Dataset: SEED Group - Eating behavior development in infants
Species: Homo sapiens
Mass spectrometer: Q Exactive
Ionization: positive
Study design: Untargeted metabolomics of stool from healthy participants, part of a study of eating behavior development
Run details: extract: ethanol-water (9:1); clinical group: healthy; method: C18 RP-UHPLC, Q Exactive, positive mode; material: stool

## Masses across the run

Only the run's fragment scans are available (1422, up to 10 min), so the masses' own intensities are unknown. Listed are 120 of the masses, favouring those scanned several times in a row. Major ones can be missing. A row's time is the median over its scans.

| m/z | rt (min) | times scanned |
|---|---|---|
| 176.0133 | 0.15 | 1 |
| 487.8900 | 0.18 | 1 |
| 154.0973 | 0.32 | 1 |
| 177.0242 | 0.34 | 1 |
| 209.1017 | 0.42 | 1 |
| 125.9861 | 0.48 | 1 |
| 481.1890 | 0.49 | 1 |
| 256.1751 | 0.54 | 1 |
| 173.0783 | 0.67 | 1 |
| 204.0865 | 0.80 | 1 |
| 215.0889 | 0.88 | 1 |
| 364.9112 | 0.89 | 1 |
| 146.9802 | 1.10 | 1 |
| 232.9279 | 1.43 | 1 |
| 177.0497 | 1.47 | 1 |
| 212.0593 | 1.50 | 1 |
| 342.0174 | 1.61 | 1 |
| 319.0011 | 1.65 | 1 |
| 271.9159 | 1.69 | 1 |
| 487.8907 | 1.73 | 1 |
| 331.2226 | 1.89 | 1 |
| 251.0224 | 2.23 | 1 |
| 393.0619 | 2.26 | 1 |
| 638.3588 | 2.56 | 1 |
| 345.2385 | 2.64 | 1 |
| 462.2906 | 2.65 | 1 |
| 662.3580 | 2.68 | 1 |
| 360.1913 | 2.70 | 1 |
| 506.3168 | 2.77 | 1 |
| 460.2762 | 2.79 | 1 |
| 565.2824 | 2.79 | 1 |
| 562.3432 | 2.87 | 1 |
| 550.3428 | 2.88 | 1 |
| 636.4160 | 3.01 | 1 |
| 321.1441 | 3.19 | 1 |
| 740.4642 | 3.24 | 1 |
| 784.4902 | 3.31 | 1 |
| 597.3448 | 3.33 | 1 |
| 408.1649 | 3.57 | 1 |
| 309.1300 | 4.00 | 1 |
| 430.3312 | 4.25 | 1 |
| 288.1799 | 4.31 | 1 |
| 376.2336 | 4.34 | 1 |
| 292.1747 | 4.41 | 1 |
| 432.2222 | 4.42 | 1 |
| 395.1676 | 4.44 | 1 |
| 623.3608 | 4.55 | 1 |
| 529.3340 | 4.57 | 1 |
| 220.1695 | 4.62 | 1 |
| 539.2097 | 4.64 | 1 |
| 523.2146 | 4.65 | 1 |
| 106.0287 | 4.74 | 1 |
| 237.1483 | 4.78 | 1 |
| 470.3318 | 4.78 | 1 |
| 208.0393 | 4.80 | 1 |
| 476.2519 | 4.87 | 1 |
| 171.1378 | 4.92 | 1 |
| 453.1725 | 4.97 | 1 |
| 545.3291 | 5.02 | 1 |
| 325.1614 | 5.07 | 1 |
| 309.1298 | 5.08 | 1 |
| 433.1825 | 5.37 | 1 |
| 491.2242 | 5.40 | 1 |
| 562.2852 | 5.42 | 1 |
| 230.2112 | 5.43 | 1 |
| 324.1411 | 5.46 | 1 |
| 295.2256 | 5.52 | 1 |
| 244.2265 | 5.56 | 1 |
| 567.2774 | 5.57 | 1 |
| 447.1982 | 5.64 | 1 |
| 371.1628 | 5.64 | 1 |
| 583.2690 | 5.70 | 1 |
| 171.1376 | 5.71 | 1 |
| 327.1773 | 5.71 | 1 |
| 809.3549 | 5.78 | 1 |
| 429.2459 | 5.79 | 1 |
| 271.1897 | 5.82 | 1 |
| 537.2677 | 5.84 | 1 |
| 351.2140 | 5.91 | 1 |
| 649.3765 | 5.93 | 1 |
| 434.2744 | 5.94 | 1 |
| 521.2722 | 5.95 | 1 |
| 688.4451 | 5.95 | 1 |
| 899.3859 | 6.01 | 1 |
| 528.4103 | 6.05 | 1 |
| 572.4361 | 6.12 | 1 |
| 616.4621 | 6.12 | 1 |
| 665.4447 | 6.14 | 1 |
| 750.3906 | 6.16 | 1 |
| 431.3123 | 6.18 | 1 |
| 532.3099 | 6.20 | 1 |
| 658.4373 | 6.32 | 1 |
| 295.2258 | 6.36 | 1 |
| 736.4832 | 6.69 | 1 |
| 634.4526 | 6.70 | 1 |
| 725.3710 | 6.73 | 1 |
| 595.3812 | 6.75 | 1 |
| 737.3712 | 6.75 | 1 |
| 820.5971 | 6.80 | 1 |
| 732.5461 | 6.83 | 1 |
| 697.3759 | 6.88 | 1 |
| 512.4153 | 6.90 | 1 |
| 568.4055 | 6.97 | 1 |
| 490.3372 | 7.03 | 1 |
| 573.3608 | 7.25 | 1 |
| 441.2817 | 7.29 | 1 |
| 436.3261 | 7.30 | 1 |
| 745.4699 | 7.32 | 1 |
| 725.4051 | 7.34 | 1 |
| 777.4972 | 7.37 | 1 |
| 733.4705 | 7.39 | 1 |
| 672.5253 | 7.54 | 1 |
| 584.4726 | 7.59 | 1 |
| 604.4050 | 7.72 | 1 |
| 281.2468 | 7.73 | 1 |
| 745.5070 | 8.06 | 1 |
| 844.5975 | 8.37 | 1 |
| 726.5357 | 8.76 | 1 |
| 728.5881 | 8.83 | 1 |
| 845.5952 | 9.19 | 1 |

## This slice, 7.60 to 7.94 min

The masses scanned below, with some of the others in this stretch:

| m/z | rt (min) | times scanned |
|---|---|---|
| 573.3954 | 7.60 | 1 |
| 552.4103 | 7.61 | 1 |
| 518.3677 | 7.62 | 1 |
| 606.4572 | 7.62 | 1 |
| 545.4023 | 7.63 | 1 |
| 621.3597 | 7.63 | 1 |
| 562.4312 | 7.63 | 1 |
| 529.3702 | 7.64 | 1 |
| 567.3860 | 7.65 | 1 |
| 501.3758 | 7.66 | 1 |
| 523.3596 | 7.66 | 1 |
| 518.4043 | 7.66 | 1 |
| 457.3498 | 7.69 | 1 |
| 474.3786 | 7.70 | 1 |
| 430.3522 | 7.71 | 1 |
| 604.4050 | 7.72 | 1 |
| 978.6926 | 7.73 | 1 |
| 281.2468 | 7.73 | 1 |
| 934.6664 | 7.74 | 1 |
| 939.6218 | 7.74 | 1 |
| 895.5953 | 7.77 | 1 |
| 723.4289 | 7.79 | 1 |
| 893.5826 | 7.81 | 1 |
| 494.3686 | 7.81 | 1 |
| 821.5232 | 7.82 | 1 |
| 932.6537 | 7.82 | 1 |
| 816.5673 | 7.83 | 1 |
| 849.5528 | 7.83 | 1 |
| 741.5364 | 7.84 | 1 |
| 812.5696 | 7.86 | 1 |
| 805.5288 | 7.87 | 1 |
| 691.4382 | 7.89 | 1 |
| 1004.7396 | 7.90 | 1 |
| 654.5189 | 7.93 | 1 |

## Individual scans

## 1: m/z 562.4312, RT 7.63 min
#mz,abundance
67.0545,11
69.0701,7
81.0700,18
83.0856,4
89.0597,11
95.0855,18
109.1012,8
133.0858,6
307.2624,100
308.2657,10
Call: [M+NH4]+ of C30H56O8; a weak lead is CCCCCC=CCC=CCCCCCCCC(=O)OCCOCCOCCOCCOCCOCCO or something close to it. Class: Fatty Acyls.
Fragment ions:
- 67.0545: C5H7+
- 69.0701: C5H9+
- 81.0700: C6H9+
- 83.0856: C6H11+
- 95.0855: C7H11+
- 109.1012: C8H13+
- 307.2624: C20H35O2+

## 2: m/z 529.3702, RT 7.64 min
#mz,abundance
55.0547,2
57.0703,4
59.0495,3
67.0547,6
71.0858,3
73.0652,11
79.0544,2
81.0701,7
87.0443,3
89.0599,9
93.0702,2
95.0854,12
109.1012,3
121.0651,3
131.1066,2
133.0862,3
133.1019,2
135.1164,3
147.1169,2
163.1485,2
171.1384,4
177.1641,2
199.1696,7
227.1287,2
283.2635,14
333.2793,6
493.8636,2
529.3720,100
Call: Small ions: 171.1384 C10H19O2+, 163.1485 C12H19+, 147.1169 C11H15+, 135.1164 C10H15+, 121.0651 C8H9O+, 109.1012 C8H13+, 95.0854 C7H11+, 93.0702 C7H9+, 89.0599 C4H9O2+, 87.0443 C4H7O2+, 81.0701 C6H9+, 79.0544 C6H7+, 73.0652 C4H9O+, 71.0858 C5H11+, 67.0547 C5H7+, 59.0495 C3H7O+, 57.0703 C4H9+, 55.0547 C4H7+. Often a marker: 89.0599 (polyethylene glycol unit); isomers are possible. Candidate ion formulas, none certain: C29H53O8+ 0.23. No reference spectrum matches.

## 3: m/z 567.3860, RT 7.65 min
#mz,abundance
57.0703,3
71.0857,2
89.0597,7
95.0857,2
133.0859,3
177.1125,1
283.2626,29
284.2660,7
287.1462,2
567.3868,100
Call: Comes out with scan 1, and together they fit one molecule, C30H56O8, as [M+NH4]+ there and [M+Na]+ here. [M+Na]+ of C30H56O8; a weak lead is CCCCCC=CCC=CCCCCCCCC(=O)OCCOCCOCCOCCOCCOCCO or something close to it. Class: Fatty Acyls. This ion alone may not settle the call.
Fragment ions:
- 57.0703: C4H9+
- 71.0857: C5H11+
- 95.0857: C7H11+
- 283.2626: C18H35O2+
- 287.1462: C12H24NaO6+
- 567.3868: C30H56NaO8+ (precursor)

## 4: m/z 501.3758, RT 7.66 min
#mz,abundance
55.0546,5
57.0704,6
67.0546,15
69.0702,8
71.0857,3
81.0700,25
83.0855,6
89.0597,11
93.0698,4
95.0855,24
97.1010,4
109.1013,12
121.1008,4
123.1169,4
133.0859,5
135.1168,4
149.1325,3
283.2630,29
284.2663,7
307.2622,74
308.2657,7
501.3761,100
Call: C26H54NaO7+; most likely C26H54O7 as [M+Na]+. No structure assigned. This ion alone may not settle the call.
Fragment ions:
- 55.0546: C4H7+
- 57.0704: C4H9+
- 67.0546: C5H7+
- 69.0702: C5H9+
- 71.0857: C5H11+
- 81.0700: C6H9+
- 83.0855: C6H11+
- 93.0698: C7H9+
- 95.0855: C7H11+
- 97.1010: C7H13+
- 109.1013: C8H13+
- 121.1008: C9H13+
- 123.1169: C9H15+
- 135.1168: C10H15+
- 149.1325: C11H17+
- 283.2630: C18H35O2+
- 307.2622: C18H36NaO2+
- 501.3761: C26H54NaO7+ (precursor)

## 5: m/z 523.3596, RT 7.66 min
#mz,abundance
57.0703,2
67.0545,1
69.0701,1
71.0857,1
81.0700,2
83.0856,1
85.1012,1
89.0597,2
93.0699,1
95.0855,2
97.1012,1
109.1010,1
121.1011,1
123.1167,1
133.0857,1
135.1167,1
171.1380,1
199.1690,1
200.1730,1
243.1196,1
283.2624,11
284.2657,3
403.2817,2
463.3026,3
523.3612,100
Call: Comes out with scan 4, and the two masses fit one molecule, C26H54O7, as [M+Na]+ there and [M+2Na-H]+ here. Going by this scan only: Tentative composition C28H52NaO7+. This ion alone may not settle the call.
Fragment ions:
- 57.0703: C4H9+
- 67.0545: C5H7+
- 69.0701: C5H9+
- 71.0857: C5H11+
- 81.0700: C6H9+
- 83.0856: C6H11+
- 85.1012: C6H13+
- 93.0699: C7H9+
- 95.0855: C7H11+
- 97.1012: C7H13+
- 109.1010: C8H13+
- 121.1011: C9H13+
- 123.1167: C9H15+
- 135.1167: C10H15+
- 171.1380: C10H19O2+
- 199.1690: C12H23O2+
- 243.1196: C10H20NaO5+
- 283.2624: C18H35O2+
- 463.3026: C25H44NaO6+ (C3H8O lost)
- 523.3612: C28H52NaO7+ (precursor)

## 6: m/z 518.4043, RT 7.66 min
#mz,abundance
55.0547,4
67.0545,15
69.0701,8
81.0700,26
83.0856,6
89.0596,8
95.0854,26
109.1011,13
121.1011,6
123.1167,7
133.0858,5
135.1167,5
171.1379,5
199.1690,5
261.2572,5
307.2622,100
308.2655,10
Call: Composition C28H56NO7+; not identified further. This scan alone may not settle the call. Some main peaks are unassigned, so the spectrum may be mixed.

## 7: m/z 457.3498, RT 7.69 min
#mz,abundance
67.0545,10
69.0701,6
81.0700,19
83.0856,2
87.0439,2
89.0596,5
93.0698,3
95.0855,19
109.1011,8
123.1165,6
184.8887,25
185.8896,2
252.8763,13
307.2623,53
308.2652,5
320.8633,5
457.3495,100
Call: Small ions: 123.1165 C9H15+, 109.1011 C8H13+, 95.0855 C7H11+, 93.0698 C7H9+, 89.0596 C4H9O2+, 81.0700 C6H9+, 69.0701 C5H9+, 67.0545 C5H7+. No formula scored well. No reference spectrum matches.

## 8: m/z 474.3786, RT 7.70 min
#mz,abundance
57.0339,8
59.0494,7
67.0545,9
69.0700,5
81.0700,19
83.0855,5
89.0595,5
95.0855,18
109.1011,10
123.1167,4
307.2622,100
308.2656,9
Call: C26H52NO6+; most likely C26H48O6 as [M+NH4]+. No structure assigned. Some main peaks are unassigned, so the spectrum may be mixed.

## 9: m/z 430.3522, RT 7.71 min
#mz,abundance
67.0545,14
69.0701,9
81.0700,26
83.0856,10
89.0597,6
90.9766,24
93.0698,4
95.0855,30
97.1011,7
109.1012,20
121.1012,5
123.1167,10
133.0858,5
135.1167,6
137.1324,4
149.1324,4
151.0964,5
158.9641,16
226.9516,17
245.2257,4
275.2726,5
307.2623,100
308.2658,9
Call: Composition C24H48NO5+; not identified further. Some main peaks are unassigned, so the spectrum may be mixed.

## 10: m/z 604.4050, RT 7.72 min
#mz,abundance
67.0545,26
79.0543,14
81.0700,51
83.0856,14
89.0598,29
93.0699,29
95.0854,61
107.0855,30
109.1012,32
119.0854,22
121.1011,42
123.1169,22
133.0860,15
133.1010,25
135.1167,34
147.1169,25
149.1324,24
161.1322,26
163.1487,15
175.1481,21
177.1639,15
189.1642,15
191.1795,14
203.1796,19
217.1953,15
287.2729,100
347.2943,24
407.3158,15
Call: Tentative composition C31H58NO10+.
Fragment ions:
- 67.0545: C5H7+
- 79.0543: C6H7+
- 81.0700: C6H9+
- 83.0856: C6H11+
- 89.0598: C4H9O2+
- 93.0699: C7H9+
- 95.0854: C7H11+
- 107.0855: C8H11+
- 109.1012: C8H13+
- 119.0854: C9H11+
- 121.1011: C9H13+
- 123.1169: C9H15+
- 135.1167: C10H15+
- 147.1169: C11H15+
- 149.1324: C11H17+
- 161.1322: C12H17+
- 163.1487: C12H19+
- 175.1481: C13H19+
- 177.1639: C13H21+
- 189.1642: C14H21+
- 191.1795: C14H23+
- 203.1796: C15H23+
- 217.1953: C16H25+
- 287.2729: C21H35+
- 347.2943: C23H39O2+
- 407.3158: C25H43O4+

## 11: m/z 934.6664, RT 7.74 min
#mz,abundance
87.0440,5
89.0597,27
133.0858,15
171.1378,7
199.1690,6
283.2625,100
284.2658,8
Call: Likely CCCCCCCCCCCCCCCC(=O)OCCOCCOCCOCCOCCOCCOCCOCCOCCOCCOCCOCCOCCOCCOCCO or a close isomer (C46H92O17, [M+NH4]+). Class: Fatty Acyls.
Fragment ions:
- 87.0440: C4H7O2+
- 89.0597: C4H9O2+
- 171.1378: C10H19O2+
- 199.1690: C12H23O2+
- 283.2625: C18H35O2+

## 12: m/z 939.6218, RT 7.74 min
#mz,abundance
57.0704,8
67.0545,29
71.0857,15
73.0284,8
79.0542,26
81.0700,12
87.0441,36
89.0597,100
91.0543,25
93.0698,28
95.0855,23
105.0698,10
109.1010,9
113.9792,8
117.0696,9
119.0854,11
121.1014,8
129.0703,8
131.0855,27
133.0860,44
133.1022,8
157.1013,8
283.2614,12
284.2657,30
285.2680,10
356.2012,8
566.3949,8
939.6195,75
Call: Elutes with scan 11, and together they fit one molecule, C46H92O17, as [M+NH4]+ there and [M+Na]+ here. [M+Na]+ of C46H92O17; a weak lead is CCCCCCCCCCCCCCCC(=O)OCCOCCOCCOCCOCCOCCOCCOCCOCCOCCOCCOCCOCCOCCOCCO or something close to it. Class: Fatty Acyls. This ion alone may not settle the call.
Fragment ions:
- 57.0704: C4H9+
- 67.0545: C5H7+
- 71.0857: C5H11+
- 73.0284: C3H5O2+
- 79.0542: C6H7+
- 81.0700: C6H9+
- 87.0441: C4H7O2+
- 89.0597: C4H9O2+
- 91.0543: C7H7+
- 93.0698: C7H9+
- 95.0855: C7H11+
- 105.0698: C8H9+
- 109.1010: C8H13+
- 117.0696: C9H9+
- 119.0854: C9H11+
- 121.1014: C9H13+
- 129.0703: C10H9+
- 131.0855: C10H11+
- 157.1013: C12H13+
- 283.2614: C18H35O2+
- 939.6195: C46H92NaO17+ (precursor)

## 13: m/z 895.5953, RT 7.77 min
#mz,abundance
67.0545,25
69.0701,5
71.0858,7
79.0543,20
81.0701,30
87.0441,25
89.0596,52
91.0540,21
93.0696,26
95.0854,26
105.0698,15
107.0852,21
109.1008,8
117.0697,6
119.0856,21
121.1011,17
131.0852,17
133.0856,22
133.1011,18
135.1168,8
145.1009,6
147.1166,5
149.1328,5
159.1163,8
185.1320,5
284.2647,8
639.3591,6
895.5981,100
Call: [M+Na]+ of C44H88O16; a weak lead is CCCCCCCCCCCCCCCC(=O)OCCOCCOCCOCCOCCOCCOCCOCCOCCOCCOCCOCCOCCOCCO or something close to it. This ion alone may not settle the call.
Fragment ions:
- 67.0545: C5H7+
- 69.0701: C5H9+
- 71.0858: C5H11+
- 79.0543: C6H7+
- 81.0701: C6H9+
- 87.0441: C4H7O2+
- 89.0596: C4H9O2+
- 91.0540: C7H7+
- 93.0696: C7H9+
- 95.0854: C7H11+
- 105.0698: C8H9+
- 107.0852: C8H11+
- 109.1008: C8H13+
- 117.0697: C9H9+
- 119.0856: C9H11+
- 121.1011: C9H13+
- 131.0852: C10H11+
- 135.1168: C10H15+
- 145.1009: C11H13+
- 147.1166: C11H15+
- 149.1328: C11H17+
- 159.1163: C12H15+
- 185.1320: C14H17+
- 639.3591: C28H56NaO14+
- 895.5981: C44H88NaO16+ (precursor)

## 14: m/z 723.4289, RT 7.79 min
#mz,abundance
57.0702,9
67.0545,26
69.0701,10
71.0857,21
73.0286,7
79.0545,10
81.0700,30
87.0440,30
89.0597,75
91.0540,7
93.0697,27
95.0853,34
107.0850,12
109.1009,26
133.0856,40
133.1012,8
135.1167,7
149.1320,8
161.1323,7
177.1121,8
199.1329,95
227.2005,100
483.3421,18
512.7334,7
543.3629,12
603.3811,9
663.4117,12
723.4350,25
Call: Tentative composition C39H63O12+. This scan alone may not settle the call.
Fragment ions:
- 57.0702: C4H9+
- 67.0545: C5H7+
- 69.0701: C5H9+
- 71.0857: C5H11+
- 73.0286: C3H5O2+
- 79.0545: C6H7+
- 81.0700: C6H9+
- 87.0440: C4H7O2+
- 89.0597: C4H9O2+
- 91.0540: C7H7+
- 93.0697: C7H9+
- 95.0853: C7H11+
- 107.0850: C8H11+
- 109.1009: C8H13+
- 135.1167: C10H15+
- 149.1320: C11H17+
- 161.1323: C12H17+
- 177.1121: C8H17O4+
- 199.1329: C11H19O3+
- 227.2005: C14H27O2+
- 663.4117: C37H59O10+ (C2H4O2 lost)
- 723.4350: C39H63O12+ (precursor)

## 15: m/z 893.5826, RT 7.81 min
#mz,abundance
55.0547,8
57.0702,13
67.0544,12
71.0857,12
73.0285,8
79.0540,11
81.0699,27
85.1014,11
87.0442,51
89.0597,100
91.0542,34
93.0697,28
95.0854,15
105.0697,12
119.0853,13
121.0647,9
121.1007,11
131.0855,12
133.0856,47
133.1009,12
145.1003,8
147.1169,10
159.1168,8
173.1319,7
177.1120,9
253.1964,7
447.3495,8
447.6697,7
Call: Tentative composition C44H86NaO16+. This ion alone may not settle the call.
Fragment ions:
- 55.0547: C4H7+
- 57.0702: C4H9+
- 67.0544: C5H7+
- 71.0857: C5H11+
- 73.0285: C3H5O2+
- 79.0540: C6H7+
- 81.0699: C6H9+
- 85.1014: C6H13+
- 87.0442: C4H7O2+
- 89.0597: C4H9O2+
- 91.0542: C7H7+
- 93.0697: C7H9+
- 95.0854: C7H11+
- 105.0697: C8H9+
- 119.0853: C9H11+
- 121.0647: C8H9O+
- 121.1007: C9H13+
- 131.0855: C10H11+
- 145.1003: C11H13+
- 147.1169: C11H15+
- 159.1168: C12H15+
- 173.1319: C13H17+
- 177.1120: C8H17O4+
- 253.1964: C19H25+
- 447.3495: C28H47O4+

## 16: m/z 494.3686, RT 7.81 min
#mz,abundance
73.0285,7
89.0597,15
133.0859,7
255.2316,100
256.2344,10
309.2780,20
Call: Small ions: 89.0597 C4H9O2+, 73.0285 C3H5O2+. No formula scored well. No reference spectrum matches.

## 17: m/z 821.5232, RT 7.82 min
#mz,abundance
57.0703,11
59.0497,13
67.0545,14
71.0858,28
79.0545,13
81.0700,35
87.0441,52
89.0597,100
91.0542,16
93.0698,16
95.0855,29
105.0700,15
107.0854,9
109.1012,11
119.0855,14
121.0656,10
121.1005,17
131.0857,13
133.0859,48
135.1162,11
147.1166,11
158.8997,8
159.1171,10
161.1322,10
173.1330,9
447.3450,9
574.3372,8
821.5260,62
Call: C40H78NaO15+; most likely C40H78O15 as [M+Na]+. No structure assigned. This ion alone may not settle the call.
Fragment ions:
- 57.0703: C4H9+
- 59.0497: C3H7O+
- 67.0545: C5H7+
- 71.0858: C5H11+
- 79.0545: C6H7+
- 81.0700: C6H9+
- 87.0441: C4H7O2+
- 89.0597: C4H9O2+
- 91.0542: C7H7+
- 93.0698: C7H9+
- 95.0855: C7H11+
- 105.0700: C8H9+
- 107.0854: C8H11+
- 109.1012: C8H13+
- 119.0855: C9H11+
- 121.0656: C8H9O+
- 121.1005: C9H13+
- 131.0857: C10H11+
- 135.1162: C10H15+
- 147.1166: C11H15+
- 159.1171: C12H15+
- 161.1322: C12H17+
- 173.1330: C13H17+
- 821.5260: C40H78NaO15+ (precursor)

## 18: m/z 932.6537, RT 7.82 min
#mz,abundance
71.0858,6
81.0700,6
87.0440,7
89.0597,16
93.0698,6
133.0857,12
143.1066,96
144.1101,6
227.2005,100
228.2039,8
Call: Small ions: 93.0698 C7H9+, 89.0597 C4H9O2+, 87.0440 C4H7O2+, 81.0700 C6H9+, 71.0858 C5H11+. Often a marker: 89.0597 (polyethylene glycol unit); isomers are possible. No formula scored well. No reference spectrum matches.

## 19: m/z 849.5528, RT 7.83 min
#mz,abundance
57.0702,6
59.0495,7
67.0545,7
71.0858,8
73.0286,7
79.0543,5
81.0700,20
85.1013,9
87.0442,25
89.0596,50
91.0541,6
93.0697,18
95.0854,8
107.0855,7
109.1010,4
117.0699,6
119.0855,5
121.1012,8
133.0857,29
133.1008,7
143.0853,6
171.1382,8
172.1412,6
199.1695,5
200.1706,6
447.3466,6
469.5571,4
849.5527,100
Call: [M+Na]+ of C42H82O15; a weak lead is CCCCCCCCCC(=O)OCCOCCOCCOCCOCCOCCOCCOCCOCCOCCOCCOCCOC(=O)CCCCCCC or something close to it. This ion alone may not settle the call.
Fragment ions:
- 57.0702: C4H9+
- 59.0495: C3H7O+
- 67.0545: C5H7+
- 71.0858: C5H11+
- 73.0286: C3H5O2+
- 79.0543: C6H7+
- 81.0700: C6H9+
- 85.1013: C6H13+
- 87.0442: C4H7O2+
- 89.0596: C4H9O2+
- 91.0541: C7H7+
- 93.0697: C7H9+
- 95.0854: C7H11+
- 107.0855: C8H11+
- 109.1010: C8H13+
- 117.0699: C9H9+
- 119.0855: C9H11+
- 121.1012: C9H13+
- 143.0853: C11H11+
- 171.1382: C10H19O2+
- 199.1695: C12H23O2+
- 849.5527: C42H82NaO15+ (precursor)

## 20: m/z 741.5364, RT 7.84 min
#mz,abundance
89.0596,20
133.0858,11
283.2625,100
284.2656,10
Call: Likely CCCCCCCCCCCCCCCC(=O)OCCOCCOCCOCCOCCOCCOCCOCCOCCOCCOCCO or a close isomer (C38H76O13, [M+H]+).
Fragment ions:
- 89.0596: C4H9O2+
- 283.2625: C18H35O2+

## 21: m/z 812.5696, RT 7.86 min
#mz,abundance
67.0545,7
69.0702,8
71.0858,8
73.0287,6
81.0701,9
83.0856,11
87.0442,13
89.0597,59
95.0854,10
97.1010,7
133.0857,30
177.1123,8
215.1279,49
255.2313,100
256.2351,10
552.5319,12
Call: Tentative composition C41H82NO14+. This scan alone may not settle the call.
Fragment ions:
- 67.0545: C5H7+
- 69.0702: C5H9+
- 71.0858: C5H11+
- 73.0287: C3H5O2+
- 81.0701: C6H9+
- 83.0856: C6H11+
- 87.0442: C4H7O2+
- 89.0597: C4H9O2+
- 95.0854: C7H11+
- 97.1010: C7H13+
- 177.1123: C8H17O4+
- 215.1279: C11H19O4+
- 255.2313: C16H31O2+
- 552.5319: C35H70NO3+

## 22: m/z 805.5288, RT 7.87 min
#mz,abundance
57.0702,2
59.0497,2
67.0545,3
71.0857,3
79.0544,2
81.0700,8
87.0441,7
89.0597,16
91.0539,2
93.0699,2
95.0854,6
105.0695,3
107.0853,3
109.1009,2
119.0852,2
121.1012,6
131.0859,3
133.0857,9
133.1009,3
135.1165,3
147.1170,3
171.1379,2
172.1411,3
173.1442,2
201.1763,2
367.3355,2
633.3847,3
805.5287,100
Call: Tentative composition C40H78NaO14+. This ion alone may not settle the call.
Fragment ions:
- 57.0702: C4H9+
- 59.0497: C3H7O+
- 67.0545: C5H7+
- 71.0857: C5H11+
- 79.0544: C6H7+
- 81.0700: C6H9+
- 87.0441: C4H7O2+
- 89.0597: C4H9O2+
- 91.0539: C7H7+
- 93.0699: C7H9+
- 95.0854: C7H11+
- 105.0695: C8H9+
- 107.0853: C8H11+
- 109.1009: C8H13+
- 119.0852: C9H11+
- 121.1012: C9H13+
- 131.0859: C10H11+
- 135.1165: C10H15+
- 147.1170: C11H15+
- 171.1379: C10H19O2+
- 633.3847: C30H58NaO12+
- 805.5287: C40H78NaO14+ (precursor)

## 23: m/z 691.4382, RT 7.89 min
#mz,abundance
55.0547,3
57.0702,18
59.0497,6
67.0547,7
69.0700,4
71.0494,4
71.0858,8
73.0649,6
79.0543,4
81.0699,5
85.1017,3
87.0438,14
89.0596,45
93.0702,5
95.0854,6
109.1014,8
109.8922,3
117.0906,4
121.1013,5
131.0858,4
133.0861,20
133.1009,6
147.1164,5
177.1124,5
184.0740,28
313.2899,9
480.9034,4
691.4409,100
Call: Small ions: 147.1164 C11H15+, 131.0858 C10H11+, 121.1013 C9H13+, 109.1014 C8H13+, 95.0854 C7H11+, 93.0702 C7H9+, 89.0596 C4H9O2+, 87.0438 C4H7O2+, 85.1017 C6H13+, 81.0699 C6H9+, 79.0543 C6H7+, 71.0858 C5H11+, 71.0494 C4H7O+, 69.0700 C5H9+, 67.0547 C5H7+, 59.0497 C3H7O+, 57.0702 C4H9+, 55.0547 C4H7+. Often a marker: 89.0596 (polyethylene glycol unit); isomers are possible. Candidate ion formulas, none certain: C39H63O10+ 0.11. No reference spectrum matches.

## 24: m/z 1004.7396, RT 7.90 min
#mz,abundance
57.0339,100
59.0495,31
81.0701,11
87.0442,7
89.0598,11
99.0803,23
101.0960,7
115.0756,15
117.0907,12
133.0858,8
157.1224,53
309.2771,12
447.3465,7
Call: Small ions: 115.0756 C6H11O2+, 89.0598 C4H9O2+, 87.0442 C4H7O2+, 81.0701 C6H9+, 59.0495 C3H7O+, 57.0339 C3H5O+. No formula scored well. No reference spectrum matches.

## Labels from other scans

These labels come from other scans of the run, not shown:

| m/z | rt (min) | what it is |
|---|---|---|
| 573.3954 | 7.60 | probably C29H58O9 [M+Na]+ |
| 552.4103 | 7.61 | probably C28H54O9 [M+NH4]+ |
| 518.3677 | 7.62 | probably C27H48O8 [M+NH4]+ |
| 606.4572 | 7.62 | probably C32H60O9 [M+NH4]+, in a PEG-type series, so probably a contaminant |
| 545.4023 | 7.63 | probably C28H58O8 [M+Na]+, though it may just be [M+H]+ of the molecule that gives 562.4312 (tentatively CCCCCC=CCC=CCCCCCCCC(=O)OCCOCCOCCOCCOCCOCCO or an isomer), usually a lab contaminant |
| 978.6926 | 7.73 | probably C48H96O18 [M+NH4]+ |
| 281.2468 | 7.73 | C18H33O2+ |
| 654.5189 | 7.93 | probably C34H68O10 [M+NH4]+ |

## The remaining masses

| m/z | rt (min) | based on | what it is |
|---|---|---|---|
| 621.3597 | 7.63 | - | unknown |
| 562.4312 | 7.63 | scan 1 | tentatively CCCCCC=CCC=CCCCCCCCC(=O)OCCOCCOCCOCCOCCOCCO or an isomer, C30H56O8 [M+NH4]+, usually a lab contaminant |
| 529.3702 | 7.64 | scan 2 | unknown |
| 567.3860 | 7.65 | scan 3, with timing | probably [M+Na]+ of the molecule that gives 562.4312 (tentatively CCCCCC=CCC=CCCCCCCCC(=O)OCCOCCOCCOCCOCCOCCO or an isomer), usually a lab contaminant |
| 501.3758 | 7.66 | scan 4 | probably C26H54O7 [M+Na]+, in a PEG-type series, so probably a contaminant |
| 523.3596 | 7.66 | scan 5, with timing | tentatively C28H52NaO7+, though it may just be [M+2Na-H]+ of the molecule that gives 501.3758 (C26H54O7) |
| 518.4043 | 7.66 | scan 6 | probably C28H56NO7+ (the spectrum may be mixed), in a PEG-type series, so probably a contaminant |
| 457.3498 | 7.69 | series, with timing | probably [M+H]+ of the molecule that gives 474.3786 (C26H48O6), in a PEG-type series, so probably a contaminant |
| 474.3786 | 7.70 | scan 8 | probably C26H48O6 [M+NH4]+ (the spectrum may be mixed), in a PEG-type series, so probably a contaminant |
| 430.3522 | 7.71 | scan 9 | probably C24H48NO5+ (the spectrum may be mixed), in a PEG-type series, so probably a contaminant |
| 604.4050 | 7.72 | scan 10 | tentatively C31H58NO10+ |
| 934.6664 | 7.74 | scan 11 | likely CCCCCCCCCCCCCCCC(=O)OCCOCCOCCOCCOCCOCCOCCOCCOCCOCCOCCOCCOCCOCCOCCO or an isomer, C46H92O17 [M+NH4]+, usually a lab contaminant |
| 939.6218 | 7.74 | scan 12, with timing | probably [M+Na]+ of the molecule that gives 934.6664 (C46H92O17), usually a lab contaminant |
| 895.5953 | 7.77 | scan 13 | tentatively CCCCCCCCCCCCCCCC(=O)OCCOCCOCCOCCOCCOCCOCCOCCOCCOCCOCCOCCOCCOCCO or an isomer, C44H88O16 [M+Na]+, usually a lab contaminant |
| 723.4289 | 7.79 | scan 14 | tentatively C39H63O12+ |
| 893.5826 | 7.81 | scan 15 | tentatively C44H86NaO16+ |
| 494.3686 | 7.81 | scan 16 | unknown |
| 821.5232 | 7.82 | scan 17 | probably C40H78O15 [M+Na]+ |
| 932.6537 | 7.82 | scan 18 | unknown |
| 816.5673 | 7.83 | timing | probably [M+NH4]+ of the molecule that gives 821.5232 (C40H78O15) |
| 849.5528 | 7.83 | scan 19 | tentatively CCCCCCCCCC(=O)OCCOCCOCCOCCOCCOCCOCCOCCOCCOCCOCCOCCOC(=O)CCCCCCC or an isomer, C42H82O15 [M+Na]+, usually a lab contaminant |
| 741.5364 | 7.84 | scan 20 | likely CCCCCCCCCCCCCCCC(=O)OCCOCCOCCOCCOCCOCCOCCOCCOCCOCCOCCO or an isomer, C38H76O13 [M+H]+, usually a lab contaminant |
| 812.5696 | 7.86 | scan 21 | tentatively C41H82NO14+ |
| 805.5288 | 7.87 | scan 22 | tentatively C40H78NaO14+ |
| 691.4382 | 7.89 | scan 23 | unknown |
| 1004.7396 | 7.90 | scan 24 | unknown |

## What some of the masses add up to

- At 7.63 min, 2 masses probably come from one molecule, tentatively CCCCCC=CCC=CCCCCCCCC(=O)OCCOCCOCCOCCOCCOCCO or an isomer (C30H56O8), usually a lab contaminant: 562.4312 [M+NH4]+ and 567.3860 [M+Na]+.
- At 7.70 min, 2 masses probably come from one molecule, C26H48O6, in a PEG-type series, so probably a contaminant: 474.3786 [M+NH4]+ and 457.3498 [M+H]+.
- At 7.74 min, 2 masses probably come from one molecule, likely CCCCCCCCCCCCCCCC(=O)OCCOCCOCCOCCOCCOCCOCCOCCOCCOCCOCCOCCOCCOCCOCCO or an isomer (C46H92O17), usually a lab contaminant: 934.6664 [M+NH4]+ and 939.6218 [M+Na]+.
- At 7.82 min, 2 masses probably come from one molecule, C40H78O15: 821.5232 [M+Na]+ and 816.5673 [M+NH4]+.